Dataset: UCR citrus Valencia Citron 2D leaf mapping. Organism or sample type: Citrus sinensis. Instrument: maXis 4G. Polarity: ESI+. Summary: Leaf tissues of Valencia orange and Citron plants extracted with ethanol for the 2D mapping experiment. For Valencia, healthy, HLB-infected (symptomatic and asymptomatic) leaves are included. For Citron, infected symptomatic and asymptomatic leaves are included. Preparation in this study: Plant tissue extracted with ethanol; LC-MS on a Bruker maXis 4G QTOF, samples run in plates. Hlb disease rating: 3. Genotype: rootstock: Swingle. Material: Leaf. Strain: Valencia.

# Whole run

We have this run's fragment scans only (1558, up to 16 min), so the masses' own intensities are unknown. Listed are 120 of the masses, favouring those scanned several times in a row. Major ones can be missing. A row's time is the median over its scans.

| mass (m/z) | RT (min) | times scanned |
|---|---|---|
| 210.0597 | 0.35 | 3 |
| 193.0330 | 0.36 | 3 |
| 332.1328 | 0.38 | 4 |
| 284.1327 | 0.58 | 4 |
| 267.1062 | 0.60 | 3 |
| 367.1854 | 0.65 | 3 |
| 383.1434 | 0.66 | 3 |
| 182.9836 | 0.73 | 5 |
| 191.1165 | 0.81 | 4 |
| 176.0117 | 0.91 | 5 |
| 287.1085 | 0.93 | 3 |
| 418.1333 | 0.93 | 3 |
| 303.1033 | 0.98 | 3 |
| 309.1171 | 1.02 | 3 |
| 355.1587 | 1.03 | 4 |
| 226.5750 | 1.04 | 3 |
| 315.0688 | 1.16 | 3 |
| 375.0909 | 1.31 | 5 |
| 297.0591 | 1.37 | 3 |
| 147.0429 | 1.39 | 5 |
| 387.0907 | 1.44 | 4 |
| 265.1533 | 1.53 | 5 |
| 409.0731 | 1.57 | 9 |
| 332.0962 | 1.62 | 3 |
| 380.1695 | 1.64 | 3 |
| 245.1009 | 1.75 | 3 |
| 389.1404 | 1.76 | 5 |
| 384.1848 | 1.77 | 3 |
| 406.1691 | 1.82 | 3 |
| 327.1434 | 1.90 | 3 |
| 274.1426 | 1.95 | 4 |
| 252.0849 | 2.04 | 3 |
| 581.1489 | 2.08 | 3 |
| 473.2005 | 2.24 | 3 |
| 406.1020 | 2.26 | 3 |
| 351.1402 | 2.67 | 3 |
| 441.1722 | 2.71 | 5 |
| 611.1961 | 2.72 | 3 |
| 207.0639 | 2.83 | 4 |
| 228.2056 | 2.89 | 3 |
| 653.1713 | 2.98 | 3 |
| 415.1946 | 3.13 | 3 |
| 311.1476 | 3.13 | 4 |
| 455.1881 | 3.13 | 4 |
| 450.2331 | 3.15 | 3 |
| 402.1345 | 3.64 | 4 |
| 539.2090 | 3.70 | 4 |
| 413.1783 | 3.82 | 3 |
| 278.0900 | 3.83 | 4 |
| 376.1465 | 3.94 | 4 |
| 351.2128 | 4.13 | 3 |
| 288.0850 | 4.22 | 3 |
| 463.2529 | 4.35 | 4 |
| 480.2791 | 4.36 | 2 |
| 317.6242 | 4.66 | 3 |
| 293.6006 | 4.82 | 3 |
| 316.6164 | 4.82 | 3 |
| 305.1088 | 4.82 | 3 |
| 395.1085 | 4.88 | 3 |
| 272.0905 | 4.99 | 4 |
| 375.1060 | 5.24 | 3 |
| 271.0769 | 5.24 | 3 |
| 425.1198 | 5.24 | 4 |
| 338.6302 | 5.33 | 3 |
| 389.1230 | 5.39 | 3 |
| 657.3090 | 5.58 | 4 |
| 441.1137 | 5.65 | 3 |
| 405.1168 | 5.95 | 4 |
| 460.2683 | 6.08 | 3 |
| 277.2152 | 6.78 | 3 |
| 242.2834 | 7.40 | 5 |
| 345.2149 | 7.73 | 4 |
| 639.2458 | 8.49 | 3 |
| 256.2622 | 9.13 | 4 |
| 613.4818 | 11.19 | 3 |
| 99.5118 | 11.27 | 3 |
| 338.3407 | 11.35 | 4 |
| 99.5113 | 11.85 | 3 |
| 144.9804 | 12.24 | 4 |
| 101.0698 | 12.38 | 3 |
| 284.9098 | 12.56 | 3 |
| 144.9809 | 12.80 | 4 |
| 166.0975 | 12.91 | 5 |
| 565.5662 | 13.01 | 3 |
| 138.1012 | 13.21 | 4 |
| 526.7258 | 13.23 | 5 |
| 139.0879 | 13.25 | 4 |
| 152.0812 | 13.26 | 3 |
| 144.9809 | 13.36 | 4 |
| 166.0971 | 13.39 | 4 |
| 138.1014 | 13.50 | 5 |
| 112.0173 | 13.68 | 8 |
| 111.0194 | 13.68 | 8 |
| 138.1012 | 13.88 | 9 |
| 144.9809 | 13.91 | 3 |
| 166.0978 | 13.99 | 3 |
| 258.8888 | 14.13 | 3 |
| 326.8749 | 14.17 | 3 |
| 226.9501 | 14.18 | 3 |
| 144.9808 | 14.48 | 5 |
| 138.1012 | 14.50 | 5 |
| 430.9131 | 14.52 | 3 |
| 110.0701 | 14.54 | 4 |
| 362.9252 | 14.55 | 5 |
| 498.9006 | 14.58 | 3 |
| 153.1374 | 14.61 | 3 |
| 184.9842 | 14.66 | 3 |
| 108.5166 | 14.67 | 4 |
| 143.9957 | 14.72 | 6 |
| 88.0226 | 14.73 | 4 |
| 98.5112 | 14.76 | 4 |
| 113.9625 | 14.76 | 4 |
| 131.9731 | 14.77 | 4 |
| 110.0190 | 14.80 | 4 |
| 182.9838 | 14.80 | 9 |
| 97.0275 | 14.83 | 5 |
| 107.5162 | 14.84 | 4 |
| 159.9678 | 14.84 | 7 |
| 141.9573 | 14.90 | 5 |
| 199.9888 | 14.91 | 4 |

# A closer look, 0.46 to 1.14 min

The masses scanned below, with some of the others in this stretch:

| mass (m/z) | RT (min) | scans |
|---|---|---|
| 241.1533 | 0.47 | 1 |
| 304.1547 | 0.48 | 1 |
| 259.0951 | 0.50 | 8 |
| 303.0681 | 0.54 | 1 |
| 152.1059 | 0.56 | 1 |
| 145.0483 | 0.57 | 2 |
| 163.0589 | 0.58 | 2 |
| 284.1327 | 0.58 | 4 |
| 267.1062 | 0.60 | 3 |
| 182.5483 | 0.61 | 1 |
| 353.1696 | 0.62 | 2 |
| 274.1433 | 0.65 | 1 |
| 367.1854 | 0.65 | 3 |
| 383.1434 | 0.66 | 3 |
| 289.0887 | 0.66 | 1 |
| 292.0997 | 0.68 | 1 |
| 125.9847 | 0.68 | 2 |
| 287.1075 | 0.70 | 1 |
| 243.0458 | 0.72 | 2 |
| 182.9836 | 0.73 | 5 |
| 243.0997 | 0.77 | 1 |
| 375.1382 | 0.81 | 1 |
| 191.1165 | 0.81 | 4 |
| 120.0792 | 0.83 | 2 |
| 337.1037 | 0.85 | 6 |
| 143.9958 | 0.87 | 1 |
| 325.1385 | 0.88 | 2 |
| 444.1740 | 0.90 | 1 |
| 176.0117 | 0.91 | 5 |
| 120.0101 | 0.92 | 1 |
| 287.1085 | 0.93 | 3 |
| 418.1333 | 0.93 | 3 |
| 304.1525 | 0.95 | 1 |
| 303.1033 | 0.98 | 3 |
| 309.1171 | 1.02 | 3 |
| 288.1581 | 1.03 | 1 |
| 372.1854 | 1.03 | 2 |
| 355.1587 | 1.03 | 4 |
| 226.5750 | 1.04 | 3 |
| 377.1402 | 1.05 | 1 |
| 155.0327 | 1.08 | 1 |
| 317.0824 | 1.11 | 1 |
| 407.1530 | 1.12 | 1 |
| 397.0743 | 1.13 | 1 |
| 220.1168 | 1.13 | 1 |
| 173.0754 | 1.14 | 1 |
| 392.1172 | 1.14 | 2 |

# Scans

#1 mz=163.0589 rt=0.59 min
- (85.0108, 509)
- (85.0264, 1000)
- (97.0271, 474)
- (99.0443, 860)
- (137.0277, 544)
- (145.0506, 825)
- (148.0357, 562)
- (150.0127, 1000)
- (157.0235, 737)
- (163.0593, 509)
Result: Ion formula probably C6H11O5+. This scan alone may not settle the call.

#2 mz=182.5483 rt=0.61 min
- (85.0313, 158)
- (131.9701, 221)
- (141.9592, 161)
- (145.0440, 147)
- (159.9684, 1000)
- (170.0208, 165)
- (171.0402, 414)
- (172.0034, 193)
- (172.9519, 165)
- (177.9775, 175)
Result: Reads as inorganic or metal-containing ion. This scan alone may not settle the call. Confidence 0.78.

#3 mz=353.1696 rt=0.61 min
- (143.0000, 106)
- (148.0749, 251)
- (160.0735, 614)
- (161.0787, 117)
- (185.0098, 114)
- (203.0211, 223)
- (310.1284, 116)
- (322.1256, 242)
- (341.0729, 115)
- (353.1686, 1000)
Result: [M+H]+ of C17H24N2O6; a weak lead is CNCCc1c[nH]c2ccc(OC3OC(CO)C(O)C(O)C3O)cc12 or something close to it. This scan alone may not settle the call. Confidence 0.58.
Fragment ions:
148.0749 = C9H10NO+
310.1284 = C15H20NO6+ (C2H5N lost)
322.1256 = C16H20NO6+ (CH5N lost)
353.1686 = C17H25N2O6+ precursor

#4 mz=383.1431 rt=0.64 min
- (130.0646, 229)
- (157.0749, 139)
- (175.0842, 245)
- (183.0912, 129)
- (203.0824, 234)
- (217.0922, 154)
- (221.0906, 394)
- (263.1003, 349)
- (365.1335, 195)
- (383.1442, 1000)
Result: C17H23N2O8+; most likely C17H22N2O8 as [M+H]+. No structure assigned. This scan alone may not settle the call. Confidence 0.85.
Fragment ions:
130.0646 = C9H8N+
157.0749 = C10H9N2+
183.0912 = C12H11N2+
203.0824 = C11H11N2O2+
221.0906 = C11H13N2O3+
365.1335 = C17H21N2O7+ (H2O lost)
383.1442 = C17H23N2O8+ precursor

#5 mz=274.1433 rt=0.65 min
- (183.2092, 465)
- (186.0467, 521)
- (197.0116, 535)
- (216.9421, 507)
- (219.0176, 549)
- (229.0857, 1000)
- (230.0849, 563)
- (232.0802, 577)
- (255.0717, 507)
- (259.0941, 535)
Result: Ion formula probably C16H20NO3+. This scan alone may not settle the call. Much of the strong signal is not assigned to this ion.

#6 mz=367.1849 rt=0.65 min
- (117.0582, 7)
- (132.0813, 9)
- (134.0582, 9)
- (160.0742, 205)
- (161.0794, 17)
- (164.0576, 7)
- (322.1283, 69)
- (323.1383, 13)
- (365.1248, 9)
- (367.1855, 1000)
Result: [M+H]+ of C18H26N2O6; a weak lead is CN(C)CCc1c[nH]c2ccc(OC3OC(CO)C(O)C(O)C3O)cc12 or something close to it. Confidence 0.52.
Fragment ions:
132.0813 = C9H10N+
160.0742 = C10H10NO+
322.1283 = C16H20NO6+ (C2H7N lost)
367.1855 = C18H27N2O6+ precursor

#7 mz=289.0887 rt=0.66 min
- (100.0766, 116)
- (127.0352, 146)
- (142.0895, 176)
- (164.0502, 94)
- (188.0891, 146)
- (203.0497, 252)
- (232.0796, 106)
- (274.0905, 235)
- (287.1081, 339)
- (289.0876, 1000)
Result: Ion formula C10H18NaO8+; adduct and structure open. This scan alone may not settle the call.

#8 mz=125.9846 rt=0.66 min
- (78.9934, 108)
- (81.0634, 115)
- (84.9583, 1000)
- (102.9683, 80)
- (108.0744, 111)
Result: Likely calcium adduct ion: CaC3H4NO2+. Confidence 0.89.

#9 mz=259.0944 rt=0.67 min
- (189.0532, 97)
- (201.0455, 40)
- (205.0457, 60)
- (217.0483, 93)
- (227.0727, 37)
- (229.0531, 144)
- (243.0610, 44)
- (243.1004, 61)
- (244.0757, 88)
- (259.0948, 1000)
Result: Ion formula C15H15O4+; adduct and structure open. This scan alone may not settle the call.

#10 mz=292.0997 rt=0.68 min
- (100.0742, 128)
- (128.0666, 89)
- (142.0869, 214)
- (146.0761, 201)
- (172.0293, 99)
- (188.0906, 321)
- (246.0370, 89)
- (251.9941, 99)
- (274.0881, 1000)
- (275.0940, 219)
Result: Ion formula probably C11H18NO8+. This scan alone may not settle the call.

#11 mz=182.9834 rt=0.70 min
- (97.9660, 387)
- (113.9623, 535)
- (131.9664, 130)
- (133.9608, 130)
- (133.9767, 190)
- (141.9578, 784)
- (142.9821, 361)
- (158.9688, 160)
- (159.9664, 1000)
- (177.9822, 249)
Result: Reads as inorganic or metal-containing ion. This scan alone may not settle the call. Confidence 0.77.

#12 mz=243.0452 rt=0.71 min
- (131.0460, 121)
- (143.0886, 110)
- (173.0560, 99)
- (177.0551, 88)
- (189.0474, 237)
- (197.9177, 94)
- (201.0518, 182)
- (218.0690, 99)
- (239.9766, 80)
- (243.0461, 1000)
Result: Formula: undetermined. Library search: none.

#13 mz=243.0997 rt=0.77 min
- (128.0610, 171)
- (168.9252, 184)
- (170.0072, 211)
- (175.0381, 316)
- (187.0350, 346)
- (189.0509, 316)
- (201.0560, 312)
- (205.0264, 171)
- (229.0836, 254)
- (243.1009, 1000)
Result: Ion formula C15H15O3+; adduct and structure open. This scan alone may not settle the call.

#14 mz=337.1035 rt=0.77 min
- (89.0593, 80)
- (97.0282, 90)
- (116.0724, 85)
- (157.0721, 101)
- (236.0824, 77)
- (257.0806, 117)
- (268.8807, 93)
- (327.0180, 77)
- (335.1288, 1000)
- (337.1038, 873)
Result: Ion formula probably C18H18NaO5+. This ion alone may not settle the call.

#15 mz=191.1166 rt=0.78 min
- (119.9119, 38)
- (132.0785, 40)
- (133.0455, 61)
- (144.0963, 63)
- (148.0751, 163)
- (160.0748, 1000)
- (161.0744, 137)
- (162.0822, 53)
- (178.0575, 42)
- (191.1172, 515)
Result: C11H15N2O+; most likely C11H14N2O as [M+H]+. No structure assigned. Confidence 0.89. Class: Indoles and derivatives. This scan alone may not settle the call.
Fragment ions:
148.0751 = C9H10NO+ (C2H5N lost)
160.0748 = C10H10NO+ (CH5N lost)
191.1172 = C11H15N2O+ precursor
Candidates for C11H14N2O [M+H]+, with the chance of each:
N-Methylserotonin, CNCCc1c[nH]c2ccc(O)cc12 (20%)
Norpsilocin, CNCCc1c[nH]c2cccc(O)c12 (6%)
alline, CN1CCC2(O)c3ccccc3NC12 (4%)
not listed (70%)

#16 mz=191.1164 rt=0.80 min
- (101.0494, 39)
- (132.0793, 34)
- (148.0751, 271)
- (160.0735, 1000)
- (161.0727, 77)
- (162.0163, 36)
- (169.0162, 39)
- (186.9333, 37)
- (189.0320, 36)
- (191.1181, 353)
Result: Ion formula probably C11H15N2O+. This scan alone may not settle the call. Much of the strong signal is not assigned to this ion.

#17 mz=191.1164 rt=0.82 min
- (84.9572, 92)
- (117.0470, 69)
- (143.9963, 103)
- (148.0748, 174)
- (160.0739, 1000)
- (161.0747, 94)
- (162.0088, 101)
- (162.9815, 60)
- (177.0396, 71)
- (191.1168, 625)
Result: Ion formula C11H15N2O+; adduct and structure open. This scan alone may not settle the call. Much of the strong signal is not assigned to this ion.

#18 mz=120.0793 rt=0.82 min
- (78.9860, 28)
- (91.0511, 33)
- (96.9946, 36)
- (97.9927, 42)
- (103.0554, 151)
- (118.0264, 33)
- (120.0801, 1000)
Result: Ion formula probably C8H10N+.

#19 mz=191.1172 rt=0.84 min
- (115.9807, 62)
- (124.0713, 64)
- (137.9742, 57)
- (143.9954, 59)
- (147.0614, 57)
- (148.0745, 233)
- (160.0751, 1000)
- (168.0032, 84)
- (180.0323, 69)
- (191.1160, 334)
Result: C11H15N2O+; most likely C11H14N2O as [M+H]+. No structure assigned. Confidence 0.93. Class: Indoles and derivatives. This scan alone may not settle the call.
Fragment ions:
148.0745 = C9H10NO+ (C2H5N lost)
160.0751 = C10H10NO+ (CH5N lost)
191.1160 = C11H15N2O+ precursor
Candidates for C11H14N2O [M+H]+, with the chance of each:
N-Methylserotonin, CNCCc1c[nH]c2ccc(O)cc12 (22%)
Norpsilocin, CNCCc1c[nH]c2cccc(O)c12 (6%)
alline, CN1CCC2(O)c3ccccc3NC12 (4%)
not listed (68%)

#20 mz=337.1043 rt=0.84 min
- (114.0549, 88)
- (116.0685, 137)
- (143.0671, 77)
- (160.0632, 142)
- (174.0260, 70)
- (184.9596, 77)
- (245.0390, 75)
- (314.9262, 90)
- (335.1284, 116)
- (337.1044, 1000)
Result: Ion formula C18H18NaO5+; adduct and structure open. This ion alone may not settle the call.

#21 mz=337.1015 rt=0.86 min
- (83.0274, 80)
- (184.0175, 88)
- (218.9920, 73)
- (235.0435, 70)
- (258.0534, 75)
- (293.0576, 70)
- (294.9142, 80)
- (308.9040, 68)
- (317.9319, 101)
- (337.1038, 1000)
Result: Ion formula probably C18H18NaO5+. This ion alone may not settle the call.

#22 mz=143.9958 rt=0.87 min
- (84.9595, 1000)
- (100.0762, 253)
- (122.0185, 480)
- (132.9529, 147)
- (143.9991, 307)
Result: Reads as inorganic or metal-containing ion. This scan alone may not settle the call. Confidence 0.74.

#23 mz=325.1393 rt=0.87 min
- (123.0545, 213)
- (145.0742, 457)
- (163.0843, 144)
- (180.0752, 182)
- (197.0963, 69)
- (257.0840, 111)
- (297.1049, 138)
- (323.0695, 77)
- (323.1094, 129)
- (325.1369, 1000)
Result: C15H21N2O6+; most likely C15H20N2O6 as [M+H]+. No structure assigned. Confidence 0.92. Class: Organooxygen compounds. This scan alone may not settle the call.
Fragment ions:
123.0545 = C6H7N2O+
197.0963 = C14H13O+
325.1369 = C15H21N2O6+ precursor
Candidates for C15H20N2O6 [M+H]+, with the chance of each:
Cc1ccc2nc(COC3OC(CO)C(O)C(O)C3O)[nH]c2c1 (in silico) (13%)
not listed (87%)

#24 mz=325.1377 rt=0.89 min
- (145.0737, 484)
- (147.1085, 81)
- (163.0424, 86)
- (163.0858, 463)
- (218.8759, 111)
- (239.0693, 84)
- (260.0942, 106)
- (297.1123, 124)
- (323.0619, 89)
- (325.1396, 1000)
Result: C15H21N2O6+; most likely C15H20N2O6 as [M+H]+. No structure assigned. This scan alone may not settle the call. Confidence 0.84.
Fragment ions:
163.0858 = C9H11N2O+
325.1396 = C15H21N2O6+ precursor
Candidates for C15H20N2O6 [M+H]+, with the chance of each:
Cc1ccc2nc(COC3OC(CO)C(O)C(O)C3O)[nH]c2c1 (in silico) (11%)
not listed (89%)

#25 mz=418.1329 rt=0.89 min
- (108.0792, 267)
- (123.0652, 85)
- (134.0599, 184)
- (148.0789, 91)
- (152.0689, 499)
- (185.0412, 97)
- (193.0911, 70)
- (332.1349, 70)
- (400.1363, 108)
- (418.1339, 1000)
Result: [M+H]+ of C17H23NO11; a weak lead is Cc1ncc(COC2OC(COC(=O)CC(=O)O)C(O)C(O)C2O)c(CO)c1O or something close to it. This scan alone may not settle the call. Confidence 0.66.
Fragment ions:
108.0792 = C7H10N+
123.0652 = C4H11O4+
134.0599 = C8H8NO+
332.1349 = C14H22NO8+ (C3H2O3 lost)
418.1339 = C17H24NO11+ precursor

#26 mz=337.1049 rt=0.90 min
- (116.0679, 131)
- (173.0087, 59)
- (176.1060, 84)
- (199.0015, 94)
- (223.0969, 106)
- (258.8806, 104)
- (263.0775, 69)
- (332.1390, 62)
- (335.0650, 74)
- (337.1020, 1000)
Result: Ion formula C18H18NaO5+; adduct and structure open. This ion alone may not settle the call.

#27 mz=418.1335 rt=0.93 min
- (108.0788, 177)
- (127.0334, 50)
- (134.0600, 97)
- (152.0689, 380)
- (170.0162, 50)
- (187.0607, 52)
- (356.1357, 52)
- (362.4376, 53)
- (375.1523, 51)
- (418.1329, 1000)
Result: Ion formula probably C17H24NO11+. This scan alone may not settle the call.

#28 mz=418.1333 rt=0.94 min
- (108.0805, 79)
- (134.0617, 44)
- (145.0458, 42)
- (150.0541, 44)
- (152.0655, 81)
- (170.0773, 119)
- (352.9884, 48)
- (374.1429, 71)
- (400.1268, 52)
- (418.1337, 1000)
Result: Ion formula probably C17H24NO11+. This scan alone may not settle the call.

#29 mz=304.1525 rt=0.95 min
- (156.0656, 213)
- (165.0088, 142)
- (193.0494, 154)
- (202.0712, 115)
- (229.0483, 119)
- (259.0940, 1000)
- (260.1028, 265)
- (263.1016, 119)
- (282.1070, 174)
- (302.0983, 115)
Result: Ion formula probably C17H22NO4+. This scan alone may not settle the call. Confidence 0.81.
Fragment ions:
156.0656 = C7H10NO3+
193.0494 = C10H9O4+
259.0940 = C15H15O4+ (C2H7N lost)

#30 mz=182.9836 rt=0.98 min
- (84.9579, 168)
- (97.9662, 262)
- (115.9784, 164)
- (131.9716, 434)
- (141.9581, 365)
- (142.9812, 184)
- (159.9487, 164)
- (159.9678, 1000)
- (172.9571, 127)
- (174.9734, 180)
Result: Reads as inorganic or metal-containing ion. This scan alone may not settle the call. Confidence 0.73.

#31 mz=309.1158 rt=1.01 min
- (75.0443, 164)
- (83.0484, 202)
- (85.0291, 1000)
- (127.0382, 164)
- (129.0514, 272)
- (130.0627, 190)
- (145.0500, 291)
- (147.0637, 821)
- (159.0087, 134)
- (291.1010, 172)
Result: Ion formula probably C12H21O9+. Confidence 0.68.
Fragment ions:
75.0443 = C3H7O2+
83.0484 = C5H7O+
85.0291 = C4H5O2+
127.0382 = C6H7O3+
145.0500 = C6H9O4+
147.0637 = C6H11O4+
Candidates, with the chance of each:
Neohesperidose, CC1OC(OC2C(O)OC(CO)C(O)C2O)C(O)C(O)C1O as [M+H-H2O]+ (25%)
OCC1OC(OC2C3COC2C(O)CO3)C(O)C(O)C1O as [M+H]+ (3%)
not listed (72%)

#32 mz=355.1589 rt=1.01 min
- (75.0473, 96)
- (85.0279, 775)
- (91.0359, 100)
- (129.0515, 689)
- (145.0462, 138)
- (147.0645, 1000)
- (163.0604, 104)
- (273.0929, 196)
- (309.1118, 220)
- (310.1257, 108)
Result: C14H27O10+; most likely C14H26O10 as [M+H]+. No structure assigned. Confidence 0.81.
Fragment ions:
85.0279 = C4H5O2+
147.0645 = C6H11O4+
163.0604 = C6H11O5+
Candidates for C14H26O10 [M+H]+, with the chance of each:
Ethyl rutinoside, CCOC1OC(COC2OC(C)C(O)C(O)C2O)C(O)C(O)C1O (38%)
CCOC1OC(CO)C(O)CC1OC1OC(CO)C(O)C(O)C1O (4%)
3,6-di-O-methyl-glucopyranosyl-(1->4)-rhamnopyranose, COCC1OC(OC2C(C)OC(O)C(O)C2O)C(O)C(OC)C1O (3%)
not listed (55%)

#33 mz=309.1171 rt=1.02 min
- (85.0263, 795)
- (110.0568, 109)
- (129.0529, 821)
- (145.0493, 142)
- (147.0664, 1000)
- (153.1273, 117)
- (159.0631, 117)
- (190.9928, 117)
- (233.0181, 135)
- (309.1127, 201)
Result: Ion formula probably C12H21O9+. Much of the strong signal is not assigned to this ion.

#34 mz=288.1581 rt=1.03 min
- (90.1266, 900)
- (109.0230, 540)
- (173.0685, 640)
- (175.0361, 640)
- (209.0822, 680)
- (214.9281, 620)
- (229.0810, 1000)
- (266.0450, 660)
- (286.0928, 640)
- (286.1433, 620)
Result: Formula: undetermined. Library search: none.

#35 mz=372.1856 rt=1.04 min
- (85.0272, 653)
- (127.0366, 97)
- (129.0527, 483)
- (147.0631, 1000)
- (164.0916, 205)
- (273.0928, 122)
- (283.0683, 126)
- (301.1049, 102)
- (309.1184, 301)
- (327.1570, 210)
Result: Elutes with scan 32, and together they fit one molecule, C14H26O10, as [M+H]+ there and [M+NH4]+ here. The ion is then C14H30NO10+.

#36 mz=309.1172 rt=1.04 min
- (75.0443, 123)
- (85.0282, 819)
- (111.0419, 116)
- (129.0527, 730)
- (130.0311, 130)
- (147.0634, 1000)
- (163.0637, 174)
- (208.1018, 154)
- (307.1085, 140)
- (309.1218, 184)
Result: Ion formula C12H21O9+; adduct and structure open. Much of the strong signal is not assigned to this ion.

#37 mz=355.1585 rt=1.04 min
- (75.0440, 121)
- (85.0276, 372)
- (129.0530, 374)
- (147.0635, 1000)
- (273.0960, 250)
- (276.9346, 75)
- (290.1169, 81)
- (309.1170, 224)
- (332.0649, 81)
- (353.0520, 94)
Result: Ion formula probably C14H27O10+. Confidence 0.57.
Fragment ions:
75.0440 = C3H7O2+
85.0276 = C4H5O2+
129.0530 = C6H9O3+
273.0960 = C12H17O7+
309.1170 = C12H21O9+ (C2H6O lost)
Candidates for C14H26O10 [M+H]+, with the chance of each:
Ethyl rutinoside, CCOC1OC(COC2OC(C)C(O)C(O)C2O)C(O)C(O)C1O (38%)
not listed (62%)

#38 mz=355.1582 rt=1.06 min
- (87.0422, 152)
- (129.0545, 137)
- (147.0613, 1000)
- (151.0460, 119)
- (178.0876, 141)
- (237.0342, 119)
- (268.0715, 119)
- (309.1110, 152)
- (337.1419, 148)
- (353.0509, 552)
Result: Ion formula C14H27O10+; adduct and structure open. This scan alone may not settle the call. Much of the strong signal is not assigned to this ion.

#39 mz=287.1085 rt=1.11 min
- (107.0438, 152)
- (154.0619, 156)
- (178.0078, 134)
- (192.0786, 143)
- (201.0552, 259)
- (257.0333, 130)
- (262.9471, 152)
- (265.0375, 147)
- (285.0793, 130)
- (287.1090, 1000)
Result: Neutral losses: C6H12O6 to 107.0438. Formula: undetermined. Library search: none.

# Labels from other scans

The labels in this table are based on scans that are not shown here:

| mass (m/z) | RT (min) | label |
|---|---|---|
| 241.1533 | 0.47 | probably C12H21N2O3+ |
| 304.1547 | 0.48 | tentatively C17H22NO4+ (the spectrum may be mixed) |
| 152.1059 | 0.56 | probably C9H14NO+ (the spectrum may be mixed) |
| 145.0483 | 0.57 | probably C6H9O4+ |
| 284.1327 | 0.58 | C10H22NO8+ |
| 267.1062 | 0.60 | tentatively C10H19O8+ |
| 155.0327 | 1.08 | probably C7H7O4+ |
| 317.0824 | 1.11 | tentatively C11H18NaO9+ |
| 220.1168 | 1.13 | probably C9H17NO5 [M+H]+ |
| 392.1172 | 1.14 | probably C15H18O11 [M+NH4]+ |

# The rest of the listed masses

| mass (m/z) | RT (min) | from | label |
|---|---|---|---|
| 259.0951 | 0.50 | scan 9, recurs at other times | probably C15H15O4+ (perhaps background, or a peak's tail) |
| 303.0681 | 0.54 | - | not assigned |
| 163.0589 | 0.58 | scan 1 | tentatively C6H11O5+ |
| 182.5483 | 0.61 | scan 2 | probably an inorganic or metal-containing ion |
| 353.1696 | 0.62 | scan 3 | tentatively CNCCc1c[nH]c2ccc(OC3OC(CO)C(O)C(O)C3O)cc12 or an isomer, C17H24N2O6 [M+H]+ |
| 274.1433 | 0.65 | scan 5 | tentatively C16H20NO3+ (the spectrum may be mixed) |
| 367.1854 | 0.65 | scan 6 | tentatively CN(C)CCc1c[nH]c2ccc(OC3OC(CO)C(O)C(O)C3O)cc12 or an isomer, C18H26N2O6 [M+H]+ |
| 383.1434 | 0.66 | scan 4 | probably C17H22N2O8 [M+H]+ |
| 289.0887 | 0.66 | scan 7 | probably C10H18NaO8+ |
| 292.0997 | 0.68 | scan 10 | tentatively C11H18NO8+ |
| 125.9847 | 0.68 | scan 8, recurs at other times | probably a calcium adduct ion (perhaps background, or a peak's tail) |
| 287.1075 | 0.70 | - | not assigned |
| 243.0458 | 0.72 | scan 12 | not assigned |
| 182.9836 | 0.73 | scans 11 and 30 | probably an inorganic or metal-containing ion |
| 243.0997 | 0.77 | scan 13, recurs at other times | probably C15H15O3+ (perhaps background, or a peak's tail) |
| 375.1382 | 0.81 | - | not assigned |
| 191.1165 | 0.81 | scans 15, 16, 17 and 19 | probably C11H14N2O [M+H]+ |
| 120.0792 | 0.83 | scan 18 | tentatively C8H10N+ |
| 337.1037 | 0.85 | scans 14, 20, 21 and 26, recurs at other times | tentatively C18H18NaO5+ (perhaps background, or a peak's tail) |
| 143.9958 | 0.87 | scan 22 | probably an inorganic or metal-containing ion |
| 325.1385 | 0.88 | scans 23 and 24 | probably C15H20N2O6 [M+H]+ |
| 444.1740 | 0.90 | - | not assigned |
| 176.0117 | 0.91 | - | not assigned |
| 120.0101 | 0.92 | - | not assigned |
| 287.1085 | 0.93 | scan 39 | not assigned |
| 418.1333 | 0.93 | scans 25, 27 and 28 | tentatively Cc1ncc(COC2OC(COC(=O)CC(=O)O)C(O)C(O)C2O)c(CO)c1O or an isomer, C17H23NO11 [M+H]+ |
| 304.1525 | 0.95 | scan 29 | tentatively C17H22NO4+ |
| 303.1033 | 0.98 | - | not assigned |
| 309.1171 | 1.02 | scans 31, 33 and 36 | tentatively C12H21O9+ |
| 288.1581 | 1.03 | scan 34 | not assigned |
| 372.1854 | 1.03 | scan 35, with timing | probably [M+NH4]+ of the molecule that gives 355.1587 (C14H26O10) |
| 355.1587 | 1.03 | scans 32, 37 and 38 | probably C14H26O10 [M+H]+ |
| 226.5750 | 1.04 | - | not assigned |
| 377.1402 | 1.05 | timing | probably [M+Na]+ of the molecule that gives 355.1587 (C14H26O10) |
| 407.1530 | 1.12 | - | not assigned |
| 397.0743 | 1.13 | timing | probably [M+Na]+ of the molecule that gives 392.1172 (C15H18O11) |
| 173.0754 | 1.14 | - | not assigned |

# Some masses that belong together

- At 1.03 min, 3 masses probably come from one molecule, C14H26O10: 355.1587 [M+H]+, 377.1402 [M+Na]+ and 372.1854 [M+NH4]+.
- At 1.14 min, 2 masses probably come from one molecule, C15H18O11: 392.1172 [M+NH4]+ and 397.0743 [M+Na]+.